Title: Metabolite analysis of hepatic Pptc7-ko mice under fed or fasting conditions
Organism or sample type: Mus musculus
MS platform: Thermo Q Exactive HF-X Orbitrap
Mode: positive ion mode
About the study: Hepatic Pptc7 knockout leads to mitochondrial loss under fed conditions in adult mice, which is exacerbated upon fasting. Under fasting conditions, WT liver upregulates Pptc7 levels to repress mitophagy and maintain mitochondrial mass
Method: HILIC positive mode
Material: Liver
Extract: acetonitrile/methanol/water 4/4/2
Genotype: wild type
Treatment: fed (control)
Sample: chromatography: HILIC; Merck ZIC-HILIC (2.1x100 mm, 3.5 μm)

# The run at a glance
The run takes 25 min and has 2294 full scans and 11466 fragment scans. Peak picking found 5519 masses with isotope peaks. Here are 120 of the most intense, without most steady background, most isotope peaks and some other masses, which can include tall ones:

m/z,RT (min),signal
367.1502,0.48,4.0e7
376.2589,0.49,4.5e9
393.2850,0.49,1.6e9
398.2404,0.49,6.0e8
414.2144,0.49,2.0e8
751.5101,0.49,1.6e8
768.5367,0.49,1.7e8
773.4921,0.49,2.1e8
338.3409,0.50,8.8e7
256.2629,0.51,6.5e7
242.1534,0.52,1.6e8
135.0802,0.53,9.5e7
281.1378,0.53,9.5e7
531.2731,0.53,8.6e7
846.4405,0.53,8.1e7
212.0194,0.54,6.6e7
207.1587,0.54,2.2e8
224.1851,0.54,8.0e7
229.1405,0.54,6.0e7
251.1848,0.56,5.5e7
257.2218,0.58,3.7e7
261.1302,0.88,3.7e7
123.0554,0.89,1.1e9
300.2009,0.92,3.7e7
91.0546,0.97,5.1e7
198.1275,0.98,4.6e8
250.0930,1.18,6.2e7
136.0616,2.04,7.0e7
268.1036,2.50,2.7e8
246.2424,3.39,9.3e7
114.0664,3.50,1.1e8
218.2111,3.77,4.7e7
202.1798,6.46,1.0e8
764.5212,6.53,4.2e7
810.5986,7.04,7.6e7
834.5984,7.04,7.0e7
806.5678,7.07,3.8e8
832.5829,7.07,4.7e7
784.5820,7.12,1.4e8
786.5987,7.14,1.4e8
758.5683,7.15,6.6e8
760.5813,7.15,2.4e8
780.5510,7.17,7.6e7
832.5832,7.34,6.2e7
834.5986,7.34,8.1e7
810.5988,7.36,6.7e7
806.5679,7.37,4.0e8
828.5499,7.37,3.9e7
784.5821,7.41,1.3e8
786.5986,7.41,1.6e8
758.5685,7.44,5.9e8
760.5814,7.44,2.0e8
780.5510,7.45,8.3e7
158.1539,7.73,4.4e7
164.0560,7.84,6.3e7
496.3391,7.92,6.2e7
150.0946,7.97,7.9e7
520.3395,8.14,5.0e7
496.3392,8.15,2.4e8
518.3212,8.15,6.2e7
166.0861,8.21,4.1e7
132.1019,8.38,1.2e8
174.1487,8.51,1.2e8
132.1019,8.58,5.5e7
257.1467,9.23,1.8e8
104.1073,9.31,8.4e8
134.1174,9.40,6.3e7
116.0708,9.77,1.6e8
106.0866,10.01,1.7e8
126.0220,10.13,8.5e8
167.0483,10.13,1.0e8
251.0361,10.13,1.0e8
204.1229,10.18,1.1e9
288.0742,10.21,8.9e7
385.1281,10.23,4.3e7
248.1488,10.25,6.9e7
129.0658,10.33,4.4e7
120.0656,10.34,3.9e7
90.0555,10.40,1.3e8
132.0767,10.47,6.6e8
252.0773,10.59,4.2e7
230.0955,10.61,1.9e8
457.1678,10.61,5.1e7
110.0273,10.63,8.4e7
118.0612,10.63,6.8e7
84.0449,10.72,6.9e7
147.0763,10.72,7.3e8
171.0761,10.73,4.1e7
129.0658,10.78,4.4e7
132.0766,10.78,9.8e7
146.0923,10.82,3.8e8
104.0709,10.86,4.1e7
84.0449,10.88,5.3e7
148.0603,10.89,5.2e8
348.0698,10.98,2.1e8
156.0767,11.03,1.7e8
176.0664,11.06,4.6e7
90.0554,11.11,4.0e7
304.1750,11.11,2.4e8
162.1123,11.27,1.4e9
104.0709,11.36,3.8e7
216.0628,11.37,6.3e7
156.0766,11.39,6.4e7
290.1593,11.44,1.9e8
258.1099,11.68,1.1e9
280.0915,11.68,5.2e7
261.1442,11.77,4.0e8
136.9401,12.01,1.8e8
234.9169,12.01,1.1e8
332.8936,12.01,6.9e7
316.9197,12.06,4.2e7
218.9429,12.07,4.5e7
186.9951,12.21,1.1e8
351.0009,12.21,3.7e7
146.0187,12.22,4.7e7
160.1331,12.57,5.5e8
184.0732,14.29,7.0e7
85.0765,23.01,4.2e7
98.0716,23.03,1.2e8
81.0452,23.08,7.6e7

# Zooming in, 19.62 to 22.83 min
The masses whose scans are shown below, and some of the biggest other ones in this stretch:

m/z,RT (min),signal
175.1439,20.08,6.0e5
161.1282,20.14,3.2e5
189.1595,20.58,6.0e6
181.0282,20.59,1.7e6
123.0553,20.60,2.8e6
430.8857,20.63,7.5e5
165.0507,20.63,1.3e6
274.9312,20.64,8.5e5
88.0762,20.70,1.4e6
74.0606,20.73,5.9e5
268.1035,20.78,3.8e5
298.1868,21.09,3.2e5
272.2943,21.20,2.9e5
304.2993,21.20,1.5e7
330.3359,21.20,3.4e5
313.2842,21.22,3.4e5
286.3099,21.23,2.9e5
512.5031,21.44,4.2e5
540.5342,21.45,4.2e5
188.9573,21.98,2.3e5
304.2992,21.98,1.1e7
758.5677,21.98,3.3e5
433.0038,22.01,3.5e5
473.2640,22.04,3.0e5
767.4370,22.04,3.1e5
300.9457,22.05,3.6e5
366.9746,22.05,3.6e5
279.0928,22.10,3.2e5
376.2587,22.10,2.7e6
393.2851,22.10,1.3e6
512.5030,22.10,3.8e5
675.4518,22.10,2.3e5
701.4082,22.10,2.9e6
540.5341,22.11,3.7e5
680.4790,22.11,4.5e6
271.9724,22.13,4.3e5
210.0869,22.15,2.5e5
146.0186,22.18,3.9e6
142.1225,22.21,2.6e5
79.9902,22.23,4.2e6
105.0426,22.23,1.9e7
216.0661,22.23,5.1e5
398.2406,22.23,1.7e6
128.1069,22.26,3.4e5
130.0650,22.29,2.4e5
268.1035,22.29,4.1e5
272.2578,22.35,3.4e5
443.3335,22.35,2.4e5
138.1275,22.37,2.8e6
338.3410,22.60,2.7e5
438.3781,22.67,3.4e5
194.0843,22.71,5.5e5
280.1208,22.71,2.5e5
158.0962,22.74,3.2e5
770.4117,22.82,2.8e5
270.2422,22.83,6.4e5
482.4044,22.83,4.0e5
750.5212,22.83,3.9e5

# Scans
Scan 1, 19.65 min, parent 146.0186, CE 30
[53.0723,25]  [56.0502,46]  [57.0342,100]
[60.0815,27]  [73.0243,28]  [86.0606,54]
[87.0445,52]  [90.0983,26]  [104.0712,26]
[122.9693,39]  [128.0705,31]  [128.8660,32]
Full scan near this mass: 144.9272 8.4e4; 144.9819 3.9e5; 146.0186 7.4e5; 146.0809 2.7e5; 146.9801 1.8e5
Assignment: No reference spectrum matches. Formula: undetermined.

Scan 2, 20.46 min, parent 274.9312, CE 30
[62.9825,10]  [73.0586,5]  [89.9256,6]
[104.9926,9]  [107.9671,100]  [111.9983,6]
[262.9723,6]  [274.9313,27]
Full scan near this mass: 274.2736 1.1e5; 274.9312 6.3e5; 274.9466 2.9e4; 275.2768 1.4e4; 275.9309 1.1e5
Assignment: Reads as inorganic or metal-containing ion. A better scan would help confirm this. Estimated probability 0.78.

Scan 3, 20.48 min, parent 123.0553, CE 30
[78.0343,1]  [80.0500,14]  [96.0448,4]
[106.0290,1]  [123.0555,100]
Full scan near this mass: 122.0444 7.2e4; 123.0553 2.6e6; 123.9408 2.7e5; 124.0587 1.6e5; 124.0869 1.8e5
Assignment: [M+H]+ of C6H6N2O; best candidate, uncertain: Nicotinamide, NC(=O)c1cccnc1. Estimated probability 0.65. Likely class: Pyridines and derivatives.
Possible structures for C6H6N2O [M+H]+ (probability): Nicotinamide, NC(=O)c1cccnc1 (0.65); not listed (0.35)
Annotated peaks: 123.0555 C6H7N2O+ precursor; 106.0290 C6H4NO+; 96.0448 C5H6NO+; 80.0500 C5H6N+; 78.0343 C5H4N+

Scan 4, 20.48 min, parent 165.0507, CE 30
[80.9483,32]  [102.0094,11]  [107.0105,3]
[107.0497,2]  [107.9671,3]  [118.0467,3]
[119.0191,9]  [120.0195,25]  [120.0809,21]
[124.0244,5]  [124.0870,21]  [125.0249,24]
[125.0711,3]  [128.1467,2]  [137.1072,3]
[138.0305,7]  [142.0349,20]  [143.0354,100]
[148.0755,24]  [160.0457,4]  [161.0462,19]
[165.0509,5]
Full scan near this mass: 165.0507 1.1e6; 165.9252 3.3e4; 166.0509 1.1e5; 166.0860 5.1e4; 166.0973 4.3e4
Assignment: Reads as magnesium adduct ion (MgC6H9N2O2+). A better scan would help confirm this. Estimated probability 0.92.

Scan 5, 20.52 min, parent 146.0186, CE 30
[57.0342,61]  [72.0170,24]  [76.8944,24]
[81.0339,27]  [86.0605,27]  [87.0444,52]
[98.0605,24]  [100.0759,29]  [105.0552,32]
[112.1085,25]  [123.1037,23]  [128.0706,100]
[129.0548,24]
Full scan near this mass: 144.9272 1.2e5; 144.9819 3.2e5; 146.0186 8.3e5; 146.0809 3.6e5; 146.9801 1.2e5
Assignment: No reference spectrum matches. Formula: undetermined.

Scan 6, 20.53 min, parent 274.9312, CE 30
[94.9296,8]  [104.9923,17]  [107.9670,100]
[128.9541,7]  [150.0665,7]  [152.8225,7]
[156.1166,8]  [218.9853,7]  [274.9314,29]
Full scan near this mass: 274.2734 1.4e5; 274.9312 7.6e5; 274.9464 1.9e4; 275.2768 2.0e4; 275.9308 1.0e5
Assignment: Reads as inorganic or metal-containing ion. A better scan would help confirm this. Estimated probability 0.78.

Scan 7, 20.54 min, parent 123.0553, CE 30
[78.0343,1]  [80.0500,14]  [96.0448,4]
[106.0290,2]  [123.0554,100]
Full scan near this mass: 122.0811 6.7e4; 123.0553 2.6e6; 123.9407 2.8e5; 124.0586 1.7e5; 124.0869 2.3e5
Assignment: [M+H]+ of C6H6N2O; best candidate, uncertain: Nicotinamide, NC(=O)c1cccnc1. Estimated probability 0.65. Likely class: Pyridines and derivatives.
Possible structures for C6H6N2O [M+H]+ (probability): Nicotinamide, NC(=O)c1cccnc1 (0.65); not listed (0.35)
Annotated peaks: 123.0554 C6H7N2O+ precursor; 106.0290 C6H4NO+; 96.0448 C5H6NO+; 80.0500 C5H6N+; 78.0343 C5H4N+

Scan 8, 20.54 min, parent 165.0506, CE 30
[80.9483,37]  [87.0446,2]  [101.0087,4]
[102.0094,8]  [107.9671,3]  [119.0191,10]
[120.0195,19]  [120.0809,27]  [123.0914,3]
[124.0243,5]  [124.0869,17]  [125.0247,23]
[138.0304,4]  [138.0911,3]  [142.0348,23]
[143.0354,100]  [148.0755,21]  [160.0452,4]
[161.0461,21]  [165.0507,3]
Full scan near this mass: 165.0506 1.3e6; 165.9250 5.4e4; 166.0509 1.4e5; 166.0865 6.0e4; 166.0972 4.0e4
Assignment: Reads as magnesium adduct ion (MgC6H9N2O2+). A better scan would help confirm this. Estimated probability 0.92.

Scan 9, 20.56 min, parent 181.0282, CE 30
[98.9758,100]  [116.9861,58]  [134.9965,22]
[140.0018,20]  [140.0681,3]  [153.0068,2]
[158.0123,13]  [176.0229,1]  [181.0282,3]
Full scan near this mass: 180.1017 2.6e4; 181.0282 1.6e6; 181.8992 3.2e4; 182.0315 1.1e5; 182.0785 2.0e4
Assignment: Reads as calcium adduct ion (CaC6H9N2O2+). Estimated probability 0.89.

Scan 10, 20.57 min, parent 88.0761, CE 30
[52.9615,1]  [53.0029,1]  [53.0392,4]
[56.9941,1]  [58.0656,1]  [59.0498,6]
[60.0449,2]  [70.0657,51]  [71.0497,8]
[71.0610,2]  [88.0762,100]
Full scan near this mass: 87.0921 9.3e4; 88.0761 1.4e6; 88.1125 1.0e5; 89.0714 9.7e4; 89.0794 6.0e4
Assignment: Likely formula C4H9NO ([M+H]+, ion C4H10NO+). Estimated probability 0.78.
Possible structures for C4H9NO [M+H]+ (probability): 2-methylazetidin-2-ol, CC1(O)CCN1 (0.04); 3-aminobut-3-en-2-ol, C=C(N)C(C)O (0.04); 1-imino-2-methylpropan-2-ol, CC(C)(O)C=N (0.03); not listed (0.89)
Annotated peaks: 88.0762 C4H10NO+ precursor; 71.0497 C4H7O+; 70.0657 C4H8N+; 60.0449 C2H6NO+; 59.0498 C3H7O+; 53.0392 C4H5+

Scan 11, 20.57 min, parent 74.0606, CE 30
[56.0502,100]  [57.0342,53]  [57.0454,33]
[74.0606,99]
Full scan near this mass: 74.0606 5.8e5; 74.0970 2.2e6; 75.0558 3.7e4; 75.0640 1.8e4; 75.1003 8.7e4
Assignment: Ion formula probably C3H8NO+. Estimated probability 0.83. The spectrum may be mixed.
Possible structures for C3H7NO [M+H]+ (probability): 2-aminoprop-2-en-1-ol, C=C(N)CO (0.09); N-Methylacetamide, CNC(C)=O (0.08); Propanamide, CCC(N)=O (0.07); Aminoacetone, CC(=O)CN (0.06); 3-aminoprop-2-en-1-ol, NC=CCO (0.06); not listed (0.64)
Annotated peaks: 74.0606 C3H8NO+ precursor; 57.0342 C3H5O+; 56.0502 C3H6N+

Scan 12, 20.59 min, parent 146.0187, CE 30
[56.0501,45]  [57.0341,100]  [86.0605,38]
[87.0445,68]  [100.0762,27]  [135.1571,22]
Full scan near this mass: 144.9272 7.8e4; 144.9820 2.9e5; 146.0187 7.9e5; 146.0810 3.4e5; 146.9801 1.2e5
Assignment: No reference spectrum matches. Formula: undetermined.

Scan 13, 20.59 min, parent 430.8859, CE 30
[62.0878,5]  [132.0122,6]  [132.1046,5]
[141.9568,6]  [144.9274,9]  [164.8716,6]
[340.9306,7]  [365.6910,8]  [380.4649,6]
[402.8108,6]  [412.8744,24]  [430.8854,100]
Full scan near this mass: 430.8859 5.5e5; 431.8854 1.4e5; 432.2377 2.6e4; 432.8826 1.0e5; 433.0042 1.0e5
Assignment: Reads as inorganic or metal-containing ion. Estimated probability 0.65.

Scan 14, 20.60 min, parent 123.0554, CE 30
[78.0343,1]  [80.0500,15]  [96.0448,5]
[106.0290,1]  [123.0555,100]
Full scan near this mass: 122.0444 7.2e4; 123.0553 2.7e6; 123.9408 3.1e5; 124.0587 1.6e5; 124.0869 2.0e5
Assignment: [M+H]+ of C6H6N2O; best candidate, uncertain: Nicotinamide, NC(=O)c1cccnc1. Estimated probability 0.65. Likely class: Pyridines and derivatives.
Possible structures for C6H6N2O [M+H]+ (probability): Nicotinamide, NC(=O)c1cccnc1 (0.65); not listed (0.35)
Annotated peaks: 123.0555 C6H7N2O+ precursor; 106.0290 C6H4NO+; 96.0448 C5H6NO+; 80.0500 C5H6N+; 78.0343 C5H4N+

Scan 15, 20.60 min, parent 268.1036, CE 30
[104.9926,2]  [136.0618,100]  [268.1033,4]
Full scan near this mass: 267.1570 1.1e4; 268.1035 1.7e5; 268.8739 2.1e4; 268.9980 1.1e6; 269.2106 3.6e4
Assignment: Ion formula C10H14N5O4+; adduct and structure open. Estimated probability 0.99.
Possible structures for C10H13N5O4 [M+H]+ (probability): 2-(hydroxymethyl)-5-(2-imino-1H-purin-9-yl)oxolane-3,4-diol, N=c1nc2c(c[nH]1)ncn2C1OC(CO)C(O)C1O (0.16); Adenosine, Nc1ncnc2c1ncn2C1OC(CO)C(O)C1O (0.09); Nc1nncc2c1ncn2C1OC(CO)C(O)C1O (0.06); 2-(6-aminopurin-9-yl)-5-methoxyoxolane-3,4-diol, COC1OC(n2cnc3c(N)ncnc32)C(O)C1O (0.04); not listed (0.65)
Annotated peaks: 268.1033 C10H14N5O4+ precursor; 136.0618 C5H6N5+

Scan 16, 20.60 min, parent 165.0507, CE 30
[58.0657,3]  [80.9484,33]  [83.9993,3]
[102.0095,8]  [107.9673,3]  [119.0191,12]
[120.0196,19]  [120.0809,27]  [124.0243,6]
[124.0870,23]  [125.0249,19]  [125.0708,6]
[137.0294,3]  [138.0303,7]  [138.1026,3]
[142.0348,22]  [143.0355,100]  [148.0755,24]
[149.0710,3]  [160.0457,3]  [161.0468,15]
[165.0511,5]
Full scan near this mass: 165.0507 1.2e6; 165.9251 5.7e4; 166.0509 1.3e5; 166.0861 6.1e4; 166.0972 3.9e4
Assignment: Reads as magnesium adduct ion (MgC6H9N2O2+). A better scan would help confirm this. Estimated probability 0.92.

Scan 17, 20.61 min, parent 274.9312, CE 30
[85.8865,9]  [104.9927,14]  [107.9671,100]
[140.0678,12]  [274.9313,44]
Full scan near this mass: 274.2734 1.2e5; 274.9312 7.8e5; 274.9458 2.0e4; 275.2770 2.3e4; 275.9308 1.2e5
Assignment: Reads as inorganic or metal-containing ion. A better scan would help confirm this. Estimated probability 0.78.

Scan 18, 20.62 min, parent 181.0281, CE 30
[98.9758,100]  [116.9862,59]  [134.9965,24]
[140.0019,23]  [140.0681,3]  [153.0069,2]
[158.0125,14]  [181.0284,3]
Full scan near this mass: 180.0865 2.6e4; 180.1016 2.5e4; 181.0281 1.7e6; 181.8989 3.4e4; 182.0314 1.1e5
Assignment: Reads as calcium adduct ion (CaC6H9N2O2+). Estimated probability 0.89.

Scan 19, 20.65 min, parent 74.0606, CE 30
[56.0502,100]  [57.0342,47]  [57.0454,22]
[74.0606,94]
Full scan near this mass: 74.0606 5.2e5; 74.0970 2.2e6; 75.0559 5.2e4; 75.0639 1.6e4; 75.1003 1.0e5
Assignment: Ion formula probably C3H8NO+. Estimated probability 0.83. The spectrum may be mixed.
Possible structures for C3H7NO [M+H]+ (probability): 2-aminoprop-2-en-1-ol, C=C(N)CO (0.09); N-Methylacetamide, CNC(C)=O (0.08); Propanamide, CCC(N)=O (0.07); Aminoacetone, CC(=O)CN (0.06); 3-aminoprop-2-en-1-ol, NC=CCO (0.06); not listed (0.64)
Annotated peaks: 74.0606 C3H8NO+ precursor; 57.0342 C3H5O+; 56.0502 C3H6N+

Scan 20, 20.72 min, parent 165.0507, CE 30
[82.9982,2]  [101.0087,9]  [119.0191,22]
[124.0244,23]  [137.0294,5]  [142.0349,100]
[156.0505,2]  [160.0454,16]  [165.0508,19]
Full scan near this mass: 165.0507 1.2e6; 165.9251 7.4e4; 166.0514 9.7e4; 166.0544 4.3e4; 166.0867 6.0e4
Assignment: Reads as magnesium adduct ion (MgC6H9N2O2+). Estimated probability 0.94.

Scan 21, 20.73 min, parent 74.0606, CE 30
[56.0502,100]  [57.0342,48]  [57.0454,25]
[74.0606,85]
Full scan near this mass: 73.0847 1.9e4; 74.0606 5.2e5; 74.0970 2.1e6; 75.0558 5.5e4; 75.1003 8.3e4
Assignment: Ion formula probably C3H8NO+. Estimated probability 0.83. The spectrum may be mixed.
Possible structures for C3H7NO [M+H]+ (probability): 2-aminoprop-2-en-1-ol, C=C(N)CO (0.09); N-Methylacetamide, CNC(C)=O (0.08); Propanamide, CCC(N)=O (0.07); Aminoacetone, CC(=O)CN (0.06); 3-aminoprop-2-en-1-ol, NC=CCO (0.06); not listed (0.64)
Annotated peaks: 74.0606 C3H8NO+ precursor; 57.0342 C3H5O+; 56.0502 C3H6N+

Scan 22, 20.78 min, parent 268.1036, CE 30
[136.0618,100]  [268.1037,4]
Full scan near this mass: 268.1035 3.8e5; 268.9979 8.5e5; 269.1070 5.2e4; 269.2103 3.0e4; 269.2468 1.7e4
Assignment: Ion formula C10H14N5O4+; adduct and structure open. A better scan would help confirm this. Estimated probability 0.98.
Possible structures for C10H13N5O4 [M+H]+ (probability): Adenosine, Nc1ncnc2c1ncn2C1OC(CO)C(O)C1O (0.25); 2-(hydroxymethyl)-5-(2-imino-1H-purin-9-yl)oxolane-3,4-diol, N=c1nc2c(c[nH]1)ncn2C1OC(CO)C(O)C1O (0.06); Nc1nncc2c1ncn2C1OC(CO)C(O)C1O (0.03); not listed (0.66)
Annotated peaks: 268.1037 C10H14N5O4+ precursor; 136.0618 C5H6N5+

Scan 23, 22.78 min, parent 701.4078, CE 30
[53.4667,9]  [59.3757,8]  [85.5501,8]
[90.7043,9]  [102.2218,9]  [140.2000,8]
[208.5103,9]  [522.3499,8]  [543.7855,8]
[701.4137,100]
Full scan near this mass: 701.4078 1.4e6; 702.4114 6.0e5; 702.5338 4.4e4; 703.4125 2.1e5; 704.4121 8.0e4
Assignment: Ion formula C42H63KO4P+; adduct and structure open. This ion alone may not settle the call.

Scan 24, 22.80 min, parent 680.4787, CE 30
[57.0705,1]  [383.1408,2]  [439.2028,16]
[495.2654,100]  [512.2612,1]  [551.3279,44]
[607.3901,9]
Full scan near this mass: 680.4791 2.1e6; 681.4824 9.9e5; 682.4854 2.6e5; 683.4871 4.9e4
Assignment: Tentatively Tris(2,4-di-tert-butylphenyl)phosphate, CC(C)(C)c1ccc(OP(=O)(Oc2ccc(C(C)(C)C)cc2C(C)(C)C)Oc2ccc(C(C)(C)C)cc2C(C)(C)C)c(C(C)(C)C)c1 or a related isomer (C42H63O4P, [M+NH4]+). Estimated probability 0.63. Likely class: Organic phosphoric acids and derivatives.
Possible structures for C42H63O4P [M+NH4]+ (probability): Tris(2,4-di-tert-butylphenyl)phosphate, CC(C)(C)c1ccc(OP(=O)(Oc2ccc(C(C)(C)C)cc2C(C)(C)C)Oc2ccc(C(C)(C)C)cc2C(C)(C)C)c(C(C)(C)C)c1 (0.32); not listed (0.68)
Annotated peaks: 607.3901 C38H56O4P+; 551.3279 C34H48O4P+; 495.2654 C30H40O4P+; 439.2028 C26H32O4P+

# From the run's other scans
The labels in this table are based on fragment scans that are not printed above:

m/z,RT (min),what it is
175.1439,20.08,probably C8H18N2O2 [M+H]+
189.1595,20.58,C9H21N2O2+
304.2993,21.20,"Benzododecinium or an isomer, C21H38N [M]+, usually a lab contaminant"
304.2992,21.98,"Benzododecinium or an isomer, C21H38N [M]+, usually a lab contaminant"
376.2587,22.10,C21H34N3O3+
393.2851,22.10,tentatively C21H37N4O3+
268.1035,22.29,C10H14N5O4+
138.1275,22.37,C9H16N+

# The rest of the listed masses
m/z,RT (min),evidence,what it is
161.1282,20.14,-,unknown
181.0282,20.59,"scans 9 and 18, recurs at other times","probably a calcium adduct ion (perhaps background, or a peak's tail)"
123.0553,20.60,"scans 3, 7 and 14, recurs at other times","tentatively Nicotinamide, C6H6N2O [M+H]+ (perhaps background, or a peak's tail)"
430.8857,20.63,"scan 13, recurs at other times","probably an inorganic or metal-containing ion (perhaps background, or a peak's tail)"
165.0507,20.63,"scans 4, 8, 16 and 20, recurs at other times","probably a magnesium adduct ion (perhaps background, or a peak's tail)"
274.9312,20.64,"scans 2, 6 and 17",probably an inorganic or metal-containing ion
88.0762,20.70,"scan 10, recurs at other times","probably C4H9NO [M+H]+ (perhaps background, or a peak's tail)"
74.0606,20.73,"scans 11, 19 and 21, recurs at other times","tentatively C3H8NO+ (the spectrum may be mixed) (perhaps background, or a peak's tail)"
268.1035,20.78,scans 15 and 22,C10H14N5O4+
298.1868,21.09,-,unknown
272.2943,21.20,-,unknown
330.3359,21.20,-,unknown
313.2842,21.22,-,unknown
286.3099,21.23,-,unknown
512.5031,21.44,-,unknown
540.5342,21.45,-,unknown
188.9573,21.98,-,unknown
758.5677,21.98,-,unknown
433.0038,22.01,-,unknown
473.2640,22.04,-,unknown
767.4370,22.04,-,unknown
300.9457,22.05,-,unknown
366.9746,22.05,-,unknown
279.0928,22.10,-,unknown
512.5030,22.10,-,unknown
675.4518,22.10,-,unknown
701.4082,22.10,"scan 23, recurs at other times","probably C42H63KO4P+ (perhaps background, or a peak's tail)"
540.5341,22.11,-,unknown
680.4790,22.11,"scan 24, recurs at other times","tentatively Tris(2,4-di-tert-butylphenyl)phosphate or an isomer, C42H63O4P [M+NH4]+, usually a lab contaminant (perhaps background, or a peak's tail)"
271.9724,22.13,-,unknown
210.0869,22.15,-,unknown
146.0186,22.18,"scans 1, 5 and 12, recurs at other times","unknown (perhaps background, or a peak's tail)"
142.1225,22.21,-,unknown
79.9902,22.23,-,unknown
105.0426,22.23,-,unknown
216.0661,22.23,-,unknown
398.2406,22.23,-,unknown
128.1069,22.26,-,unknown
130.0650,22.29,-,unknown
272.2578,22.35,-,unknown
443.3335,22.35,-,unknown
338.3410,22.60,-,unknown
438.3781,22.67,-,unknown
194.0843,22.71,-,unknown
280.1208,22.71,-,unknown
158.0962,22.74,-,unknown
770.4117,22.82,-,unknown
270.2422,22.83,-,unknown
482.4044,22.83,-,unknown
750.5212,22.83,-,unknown